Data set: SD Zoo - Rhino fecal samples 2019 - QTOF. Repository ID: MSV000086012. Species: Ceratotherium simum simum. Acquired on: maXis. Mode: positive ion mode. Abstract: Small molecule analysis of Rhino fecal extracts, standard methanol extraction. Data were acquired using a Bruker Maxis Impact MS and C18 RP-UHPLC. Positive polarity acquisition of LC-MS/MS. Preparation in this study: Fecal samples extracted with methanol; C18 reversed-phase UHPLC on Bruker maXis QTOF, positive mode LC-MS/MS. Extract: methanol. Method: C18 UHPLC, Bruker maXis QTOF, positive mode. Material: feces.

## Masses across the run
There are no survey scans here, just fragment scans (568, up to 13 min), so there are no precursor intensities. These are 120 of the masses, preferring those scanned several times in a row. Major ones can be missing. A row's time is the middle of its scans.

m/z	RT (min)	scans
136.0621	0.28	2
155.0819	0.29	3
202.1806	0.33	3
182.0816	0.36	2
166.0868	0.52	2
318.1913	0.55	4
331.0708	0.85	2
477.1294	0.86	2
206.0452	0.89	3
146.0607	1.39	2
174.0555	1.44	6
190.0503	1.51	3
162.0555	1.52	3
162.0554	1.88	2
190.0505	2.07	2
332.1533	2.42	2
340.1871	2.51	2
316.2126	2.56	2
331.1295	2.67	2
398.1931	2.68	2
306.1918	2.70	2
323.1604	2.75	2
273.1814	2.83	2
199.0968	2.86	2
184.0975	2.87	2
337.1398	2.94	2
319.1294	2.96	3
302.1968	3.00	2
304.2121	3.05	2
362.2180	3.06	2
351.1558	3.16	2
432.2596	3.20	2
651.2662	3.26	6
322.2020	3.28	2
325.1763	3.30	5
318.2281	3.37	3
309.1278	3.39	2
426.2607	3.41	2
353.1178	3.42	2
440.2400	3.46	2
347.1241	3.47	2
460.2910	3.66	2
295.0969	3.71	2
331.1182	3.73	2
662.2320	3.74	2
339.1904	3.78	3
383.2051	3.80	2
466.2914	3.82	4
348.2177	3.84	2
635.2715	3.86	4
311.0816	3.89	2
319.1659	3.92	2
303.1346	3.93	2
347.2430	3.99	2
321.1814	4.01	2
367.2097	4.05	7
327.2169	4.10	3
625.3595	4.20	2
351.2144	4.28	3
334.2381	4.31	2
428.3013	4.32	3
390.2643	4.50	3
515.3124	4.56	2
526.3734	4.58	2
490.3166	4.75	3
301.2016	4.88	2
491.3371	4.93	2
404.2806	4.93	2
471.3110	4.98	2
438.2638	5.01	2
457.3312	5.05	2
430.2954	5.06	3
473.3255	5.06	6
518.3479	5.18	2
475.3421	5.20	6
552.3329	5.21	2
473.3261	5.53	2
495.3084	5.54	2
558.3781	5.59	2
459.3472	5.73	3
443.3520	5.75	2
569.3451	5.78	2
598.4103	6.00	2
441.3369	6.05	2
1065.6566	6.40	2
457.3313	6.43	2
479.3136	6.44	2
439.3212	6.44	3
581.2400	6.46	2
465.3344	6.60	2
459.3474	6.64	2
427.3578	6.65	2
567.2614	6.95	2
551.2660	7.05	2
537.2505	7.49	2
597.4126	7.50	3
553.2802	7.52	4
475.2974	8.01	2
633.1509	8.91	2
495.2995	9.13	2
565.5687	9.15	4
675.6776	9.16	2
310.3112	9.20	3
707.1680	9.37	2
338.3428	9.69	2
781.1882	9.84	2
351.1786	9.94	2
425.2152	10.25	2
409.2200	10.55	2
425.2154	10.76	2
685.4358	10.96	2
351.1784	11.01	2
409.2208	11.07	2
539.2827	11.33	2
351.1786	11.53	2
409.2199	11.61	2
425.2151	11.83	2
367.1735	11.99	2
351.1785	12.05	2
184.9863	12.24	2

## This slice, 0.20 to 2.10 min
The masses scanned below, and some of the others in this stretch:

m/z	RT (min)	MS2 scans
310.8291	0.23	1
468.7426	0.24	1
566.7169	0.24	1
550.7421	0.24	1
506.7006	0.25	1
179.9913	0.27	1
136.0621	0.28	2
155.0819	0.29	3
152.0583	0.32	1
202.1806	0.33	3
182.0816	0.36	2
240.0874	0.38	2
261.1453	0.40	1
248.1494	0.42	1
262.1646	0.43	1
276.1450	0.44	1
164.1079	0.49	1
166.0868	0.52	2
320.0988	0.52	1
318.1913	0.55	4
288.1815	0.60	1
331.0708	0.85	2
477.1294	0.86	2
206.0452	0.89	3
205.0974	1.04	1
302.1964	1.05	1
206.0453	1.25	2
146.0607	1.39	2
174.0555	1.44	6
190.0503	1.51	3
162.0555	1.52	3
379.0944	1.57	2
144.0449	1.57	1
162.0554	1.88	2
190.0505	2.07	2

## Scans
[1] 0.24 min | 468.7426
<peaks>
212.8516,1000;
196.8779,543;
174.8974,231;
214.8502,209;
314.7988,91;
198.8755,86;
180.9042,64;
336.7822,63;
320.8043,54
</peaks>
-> Reads as inorganic or metal-containing ion.

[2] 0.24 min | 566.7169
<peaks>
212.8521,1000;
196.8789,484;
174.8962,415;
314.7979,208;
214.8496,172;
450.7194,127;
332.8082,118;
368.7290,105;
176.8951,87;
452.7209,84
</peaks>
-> Reads as inorganic or metal-containing ion.

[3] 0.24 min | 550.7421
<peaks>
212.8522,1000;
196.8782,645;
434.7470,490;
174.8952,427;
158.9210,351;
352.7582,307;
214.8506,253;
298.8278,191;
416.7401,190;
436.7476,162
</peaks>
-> Reads as inorganic or metal-containing ion.

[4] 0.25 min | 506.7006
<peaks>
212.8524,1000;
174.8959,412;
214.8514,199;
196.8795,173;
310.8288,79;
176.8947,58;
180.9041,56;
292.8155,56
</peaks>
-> Reads as inorganic or metal-containing ion.

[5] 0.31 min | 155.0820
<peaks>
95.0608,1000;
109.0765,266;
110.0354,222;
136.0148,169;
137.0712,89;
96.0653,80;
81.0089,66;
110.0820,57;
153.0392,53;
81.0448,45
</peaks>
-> C7H11N2O2+; most likely C7H10N2O2 as [M+H]+. No structure assigned.
Peak formulas, by exact mass:
  137.0712 = C7H9N2O+
  109.0765 = C6H9N2+
  95.0608 = C5H7N2+
  81.0448 = C4H5N2+
  81.0089 = C3HN2O+

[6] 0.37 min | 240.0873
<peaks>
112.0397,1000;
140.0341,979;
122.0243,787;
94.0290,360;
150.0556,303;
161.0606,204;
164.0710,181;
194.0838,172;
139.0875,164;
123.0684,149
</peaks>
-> C11H14NO5+; most likely C11H13NO5 as [M+H]+. No structure assigned.
Peak formulas, by exact mass:
  164.0710 = C9H10NO2+
  161.0606 = C10H9O2+
  150.0556 = C8H8NO2+
  140.0341 = C6H6NO3+
  123.0684 = C7H9NO+•
  122.0243 = C6H4NO2+
  112.0397 = C5H6NO2+
  94.0290 = C5H4NO+

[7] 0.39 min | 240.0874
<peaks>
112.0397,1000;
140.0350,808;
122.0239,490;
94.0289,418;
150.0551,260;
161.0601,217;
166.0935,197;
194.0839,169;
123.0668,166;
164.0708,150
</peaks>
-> C11H14NO5+; most likely C11H13NO5 as [M+H]+. No structure assigned. Class: Pyridines and derivatives.
Peak formulas, by exact mass:
  164.0708 = C9H10NO2+
  161.0601 = C10H9O2+
  150.0551 = C8H8NO2+
  140.0350 = C6H6NO3+
  122.0239 = C6H4NO2+
  112.0397 = C5H6NO2+
  94.0289 = C5H4NO+

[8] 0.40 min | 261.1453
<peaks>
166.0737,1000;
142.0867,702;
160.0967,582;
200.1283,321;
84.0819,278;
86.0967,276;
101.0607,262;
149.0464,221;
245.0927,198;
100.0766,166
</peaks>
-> C11H21N2O5+; most likely C11H20N2O5 as [M+H]+. No structure assigned. This scan alone may not settle the call.
Peak formulas, by exact mass:
  200.1283 = C10H18NO3+
  166.0737 = C8H10N2O2+•
  160.0967 = C7H14NO3+
  142.0867 = C7H12NO2+
  101.0607 = C5H9O2+
  100.0766 = C5H10NO+
  86.0967 = C5H12N+
  84.0819 = C5H10N+

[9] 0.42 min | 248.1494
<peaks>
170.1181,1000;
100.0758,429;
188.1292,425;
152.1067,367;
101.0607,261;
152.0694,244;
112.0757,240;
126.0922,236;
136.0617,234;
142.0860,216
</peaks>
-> Ion formula probably C11H22NO5+.
Peak formulas, by exact mass:
  188.1292 = C9H18NO3+
  170.1181 = C9H16NO2+
  152.1067 = C9H14NO+
  142.0860 = C7H12NO2+
  136.0617 = C4H10NO4+
  126.0922 = C7H12NO+
  112.0757 = C6H10NO+
  101.0607 = C5H9O2+
  100.0758 = C5H10NO+

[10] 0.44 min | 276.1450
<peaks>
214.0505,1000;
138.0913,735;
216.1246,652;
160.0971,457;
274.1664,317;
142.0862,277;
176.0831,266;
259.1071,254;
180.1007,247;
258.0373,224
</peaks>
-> C12H22NO6+; most likely C12H21NO6 as [M+H]+. No structure assigned. This scan alone may not settle the call.
Peak formulas, by exact mass:
  216.1246 = C10H18NO4+
  176.0831 = C11H12O2+•
  160.0971 = C7H14NO3+
  142.0862 = C7H12NO2+
  138.0913 = C8H12NO+

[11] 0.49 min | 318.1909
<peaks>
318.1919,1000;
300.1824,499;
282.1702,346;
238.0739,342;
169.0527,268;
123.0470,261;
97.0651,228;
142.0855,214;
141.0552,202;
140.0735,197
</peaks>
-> Ion formula probably C15H28NO6+. This scan alone may not settle the call.
Peak formulas, by exact mass:
  318.1919 = C15H28NO6+ precursor
  300.1824 = C15H26NO5+
  282.1702 = C15H24NO4+
  141.0552 = C7H9O3+
  97.0651 = C6H9O+

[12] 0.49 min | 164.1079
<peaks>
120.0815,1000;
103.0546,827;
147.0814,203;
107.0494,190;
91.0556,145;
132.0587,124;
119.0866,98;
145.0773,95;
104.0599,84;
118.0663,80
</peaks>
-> C10H14NO+; most likely C10H13NO as [M+H]+. No structure assigned.
Peak formulas, by exact mass:
  147.0814 = C10H11O+
  120.0815 = C8H10N+
  119.0866 = C9H11+
  118.0663 = C8H8N+
  107.0494 = C7H7O+
  103.0546 = C8H7+

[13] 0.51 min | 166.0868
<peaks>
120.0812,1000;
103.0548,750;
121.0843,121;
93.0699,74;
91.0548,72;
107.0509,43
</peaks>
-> [M+H]+ of Phenylalanine (C9H11NO2); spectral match. C(=O)(O)C(N)Cc1ccccc1.
Peak formulas, by exact mass:
  120.0812 = C8H10N+ phenylalanine immonium
  103.0548 = C8H7+
  93.0699 = C7H9+
  91.0548 = C7H7+ benzyl/tropylium

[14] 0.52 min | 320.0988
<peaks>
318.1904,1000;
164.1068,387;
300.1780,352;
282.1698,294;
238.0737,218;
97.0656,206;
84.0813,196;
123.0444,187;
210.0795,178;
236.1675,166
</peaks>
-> Fragments with one fitting formula: 123.0444 C7H7O2+, 97.0656 C6H9O+, 84.0813 C5H10N+.

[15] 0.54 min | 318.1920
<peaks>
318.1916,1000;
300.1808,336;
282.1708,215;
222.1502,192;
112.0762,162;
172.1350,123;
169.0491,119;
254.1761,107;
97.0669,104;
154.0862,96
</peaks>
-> Ion formula C15H28NO6+; adduct and structure open.
Peak formulas, by exact mass:
  318.1916 = C15H28NO6+ precursor
  300.1808 = C15H26NO5+
  282.1708 = C15H24NO4+
  254.1761 = C14H24NO3+
  222.1502 = C13H20NO2+
  154.0862 = C8H12NO2+
  112.0762 = C6H10NO+

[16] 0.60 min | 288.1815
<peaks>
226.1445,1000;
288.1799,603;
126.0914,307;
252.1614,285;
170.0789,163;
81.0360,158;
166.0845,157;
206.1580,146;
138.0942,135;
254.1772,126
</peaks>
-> Formula candidates: C14H26NO5+, score 0.53. If right, neutral C14H25NO5, [M+H]+. If C14H26NO5+: assigned product ions: 252.1614 C14H22NO3+, 226.1445 C12H20NO3+, 126.0914 C7H12NO+. Mass differences fit 2 H2O to 252.1614.

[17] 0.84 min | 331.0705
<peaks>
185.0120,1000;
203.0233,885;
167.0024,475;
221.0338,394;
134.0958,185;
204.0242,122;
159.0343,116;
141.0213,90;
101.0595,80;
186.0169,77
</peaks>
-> Reads as metal adduct ion.

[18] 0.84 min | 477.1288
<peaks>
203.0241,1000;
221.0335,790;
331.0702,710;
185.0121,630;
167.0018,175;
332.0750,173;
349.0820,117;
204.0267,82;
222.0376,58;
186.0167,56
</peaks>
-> Reads as metal adduct ion.

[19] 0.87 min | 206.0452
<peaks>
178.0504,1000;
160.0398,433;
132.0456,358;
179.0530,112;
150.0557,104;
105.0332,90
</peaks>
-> Putatively xanthurenic acid (C10H7NO4, [M+H]+): OC(=O)c1cc(O)c2cccc(O)c2n1 Isomers are not excluded.
Peak formulas, by exact mass:
  178.0504 = C9H8NO3+
  160.0398 = C9H6NO2+
  132.0456 = C8H6NO+

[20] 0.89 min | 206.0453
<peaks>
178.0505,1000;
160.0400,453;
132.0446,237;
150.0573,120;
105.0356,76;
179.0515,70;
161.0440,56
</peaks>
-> xanthurenic acid, C10H7NO4, [M+H]+, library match (level 2). SMILES O=C(O)c1cc(O)c2cccc(O)c2n1.
Peak formulas, by exact mass:
  178.0505 = C9H8NO3+
  160.0400 = C9H6NO2+
  132.0446 = C8H6NO+

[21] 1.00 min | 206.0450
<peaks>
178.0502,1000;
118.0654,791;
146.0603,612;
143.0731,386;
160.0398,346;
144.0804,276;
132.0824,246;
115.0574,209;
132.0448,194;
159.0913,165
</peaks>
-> C10H8NO4+; most likely C10H7NO4 as [M+H]+. No structure assigned.
Possible structures for C10H7NO4 [M+H]+ (probability):
  xanthurenic acid, O=C(O)c1cc(O)c2cccc(O)c2n1: 0.23
  3-hydroxykynurenic acid, O=C(O)c1[nH]c2ccccc2c(=O)c1O: 0.03
  something else: 0.74
Peak formulas, by exact mass:
  178.0502 = C9H8NO3+
  160.0398 = C9H6NO2+
  132.0448 = C8H6NO+
  118.0654 = C8H8N+

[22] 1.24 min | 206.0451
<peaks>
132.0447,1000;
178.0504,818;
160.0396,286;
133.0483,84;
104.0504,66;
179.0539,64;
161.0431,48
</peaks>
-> Level 2: xanthurenic acid | C10H7NO4 | [M+H]+ | O=C(O)c1cc(O)c2cccc(O)c2n1.
Peak formulas, by exact mass:
  178.0504 = C9H8NO3+
  160.0396 = C9H6NO2+
  132.0447 = C8H6NO+
  104.0504 = C7H6N+

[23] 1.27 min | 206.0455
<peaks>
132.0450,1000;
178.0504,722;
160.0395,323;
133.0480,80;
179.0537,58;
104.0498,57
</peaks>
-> C10H7NO4, seen as [M+H]+. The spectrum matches xanthurenic acid, O=C(O)c1cc(O)c2cccc(O)c2n1 (MSI level 2).
Peak formulas, by exact mass:
  178.0504 = C9H8NO3+
  160.0395 = C9H6NO2+
  132.0450 = C8H6NO+
  104.0498 = C7H6N+

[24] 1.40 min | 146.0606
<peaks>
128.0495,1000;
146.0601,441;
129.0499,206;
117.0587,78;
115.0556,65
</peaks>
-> Ion formula C9H8NO+; adduct and structure open. This scan alone may not settle the call.
Peak formulas, by exact mass:
  146.0601 = C9H8NO+ precursor
  128.0495 = C9H6N+

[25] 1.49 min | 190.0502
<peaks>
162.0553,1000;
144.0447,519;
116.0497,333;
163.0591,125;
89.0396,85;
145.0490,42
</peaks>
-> Kynurenic acid, C10H7NO3, [M+H]+, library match (level 2). SMILES O=C(O)c1cc(O)c2ccccc2n1 Could also be 1-oxo-1,2-dihydroisoquinoline-3-carboxylic acid (O=C(O)c1cc2ccccc2c(=O)[nH]1).
Peak formulas, by exact mass:
  162.0553 = C9H8NO2+
  144.0447 = C9H6NO+
  116.0497 = C8H6N+
  89.0396 = C7H5+

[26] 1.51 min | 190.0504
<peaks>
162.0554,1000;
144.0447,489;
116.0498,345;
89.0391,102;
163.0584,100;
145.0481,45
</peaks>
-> Kynurenic acid, C10H7NO3, [M+H]+, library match (level 2). SMILES O=C(O)c1cc(O)c2ccccc2n1 The spectrum does not separate it from 1-oxo-1,2-dihydroisoquinoline-3-carboxylic acid (O=C(O)c1cc2ccccc2c(=O)[nH]1).
Peak formulas, by exact mass:
  162.0554 = C9H8NO2+
  144.0447 = C9H6NO+
  116.0498 = C8H6N+
  89.0391 = C7H5+

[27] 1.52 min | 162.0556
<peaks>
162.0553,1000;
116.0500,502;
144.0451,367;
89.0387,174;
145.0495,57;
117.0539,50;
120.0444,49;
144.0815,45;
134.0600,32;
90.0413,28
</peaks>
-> Ion formula C9H8NO2+; adduct and structure open. Class: Quinolines and derivatives. May be an in-source fragment.
Peak formulas, by exact mass:
  162.0553 = C9H8NO2+ precursor
  144.0451 = C9H6NO+
  134.0600 = C8H8NO+
  120.0444 = C7H6NO+
  116.0500 = C8H6N+
  89.0387 = C7H5+

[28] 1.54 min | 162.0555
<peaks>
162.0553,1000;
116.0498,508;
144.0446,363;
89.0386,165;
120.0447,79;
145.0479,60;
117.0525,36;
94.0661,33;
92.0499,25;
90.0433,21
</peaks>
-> Ion formula C9H8NO2+; adduct and structure open. May be an in-source fragment.
Peak formulas, by exact mass:
  162.0553 = C9H8NO2+ precursor
  144.0446 = C9H6NO+
  120.0447 = C7H6NO+
  116.0498 = C8H6N+
  92.0499 = C6H6N+
  89.0386 = C7H5+

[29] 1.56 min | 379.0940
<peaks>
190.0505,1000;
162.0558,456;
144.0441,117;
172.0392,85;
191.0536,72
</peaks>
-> Comes out with scan 25, and together they fit one molecule, C10H7NO3, as [M+H]+ there and [2M+H]+ here. Tentatively Kynurenic acid, O=C(O)c1cc(=O)c2ccccc2[nH]1 (C10H7NO3, [2M+H]+). Another ion of the same compound would help confirm this.
Peak formulas, by exact mass:
  190.0505 = C10H8NO3+
  172.0392 = C10H6NO2+
  162.0558 = C9H8NO2+
  144.0441 = C9H6NO+

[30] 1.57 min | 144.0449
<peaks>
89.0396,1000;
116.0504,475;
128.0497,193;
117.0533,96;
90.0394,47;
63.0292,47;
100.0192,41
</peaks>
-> Ion formula C9H6NO+; adduct and structure open. May be an in-source fragment.
Peak formulas, by exact mass:
  116.0504 = C8H6N+
  89.0396 = C7H5+

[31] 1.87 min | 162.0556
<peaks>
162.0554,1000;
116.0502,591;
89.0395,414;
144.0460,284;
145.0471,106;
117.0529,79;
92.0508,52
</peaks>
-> C9H8NO2+; most likely C9H7NO2 as [M+H]+. No structure assigned. Class: Quinolines and derivatives.
Peak formulas, by exact mass:
  162.0554 = C9H8NO2+ precursor
  116.0502 = C8H6N+
  92.0508 = C6H6N+
  89.0395 = C7H5+

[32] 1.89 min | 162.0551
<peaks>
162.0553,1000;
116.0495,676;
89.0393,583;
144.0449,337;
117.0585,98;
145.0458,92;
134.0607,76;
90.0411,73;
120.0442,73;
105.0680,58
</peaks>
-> C9H8NO2+; most likely C9H7NO2 as [M+H]+. No structure assigned. Class: Quinolines and derivatives.
Peak formulas, by exact mass:
  162.0553 = C9H8NO2+ precursor
  144.0449 = C9H6NO+
  134.0607 = C8H8NO+
  120.0442 = C7H6NO+
  117.0585 = C8H7N+•
  116.0495 = C8H6N+
  89.0393 = C7H5+

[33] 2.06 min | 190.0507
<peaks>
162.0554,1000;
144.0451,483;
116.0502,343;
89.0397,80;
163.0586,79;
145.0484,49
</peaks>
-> C10H7NO3, seen as [M+H]+. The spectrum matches Kynurenic acid, O=C(O)c1cc(O)c2ccccc2n1 (MSI level 2). The isomer 1-oxo-1,2-dihydroisoquinoline-3-carboxylic acid (O=C(O)c1cc2ccccc2c(=O)[nH]1) fits about as well.
Peak formulas, by exact mass:
  162.0554 = C9H8NO2+
  144.0451 = C9H6NO+
  116.0502 = C8H6N+
  89.0397 = C7H5+

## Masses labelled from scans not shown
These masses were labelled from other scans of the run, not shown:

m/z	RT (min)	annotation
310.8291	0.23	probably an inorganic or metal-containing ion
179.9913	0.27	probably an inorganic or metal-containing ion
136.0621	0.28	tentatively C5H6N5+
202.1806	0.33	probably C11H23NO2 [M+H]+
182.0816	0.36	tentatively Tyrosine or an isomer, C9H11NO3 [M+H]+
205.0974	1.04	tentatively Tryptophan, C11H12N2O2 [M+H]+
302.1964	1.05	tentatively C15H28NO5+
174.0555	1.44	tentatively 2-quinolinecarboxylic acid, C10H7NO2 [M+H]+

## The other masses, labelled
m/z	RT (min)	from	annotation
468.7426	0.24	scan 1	probably an inorganic or metal-containing ion
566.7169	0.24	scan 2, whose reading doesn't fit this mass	unknown
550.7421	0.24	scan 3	probably an inorganic or metal-containing ion
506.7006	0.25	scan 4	probably an inorganic or metal-containing ion
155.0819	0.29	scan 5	probably C7H10N2O2 [M+H]+
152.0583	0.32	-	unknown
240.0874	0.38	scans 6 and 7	probably C11H13NO5 [M+H]+
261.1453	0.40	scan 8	probably C11H20N2O5 [M+H]+
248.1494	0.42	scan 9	tentatively C11H22NO5+
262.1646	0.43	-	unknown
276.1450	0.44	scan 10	probably C12H21NO6 [M+H]+
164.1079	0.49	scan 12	probably C10H13NO [M+H]+
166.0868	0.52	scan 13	putatively Phenylalanine, C9H11NO2 [M+H]+
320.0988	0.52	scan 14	unknown
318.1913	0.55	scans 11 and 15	tentatively C15H28NO6+
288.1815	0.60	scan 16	unknown
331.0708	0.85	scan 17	probably a metal adduct ion
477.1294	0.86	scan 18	probably a metal adduct ion
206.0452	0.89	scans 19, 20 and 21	putatively xanthurenic acid, C10H7NO4 [M+H]+
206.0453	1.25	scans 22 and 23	putatively xanthurenic acid, C10H7NO4 [M+H]+
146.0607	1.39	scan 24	probably C9H8NO+
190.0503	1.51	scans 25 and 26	putatively Kynurenic acid or an isomer, C10H7NO3 [M+H]+
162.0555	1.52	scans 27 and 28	C9H8NO2+
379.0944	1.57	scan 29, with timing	probably [2M+H]+ of the molecule that gives 190.0503 (putatively Kynurenic acid or an isomer)
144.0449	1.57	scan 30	C9H6NO+
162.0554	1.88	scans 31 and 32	probably C9H7NO2 [M+H]+
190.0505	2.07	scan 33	putatively Kynurenic acid or an isomer, C10H7NO3 [M+H]+

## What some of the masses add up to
- At 1.51 min, 2 masses probably come from one molecule, putatively Kynurenic acid or an isomer (C10H7NO3): 190.0503 [M+H]+ and 379.0944 [2M+H]+.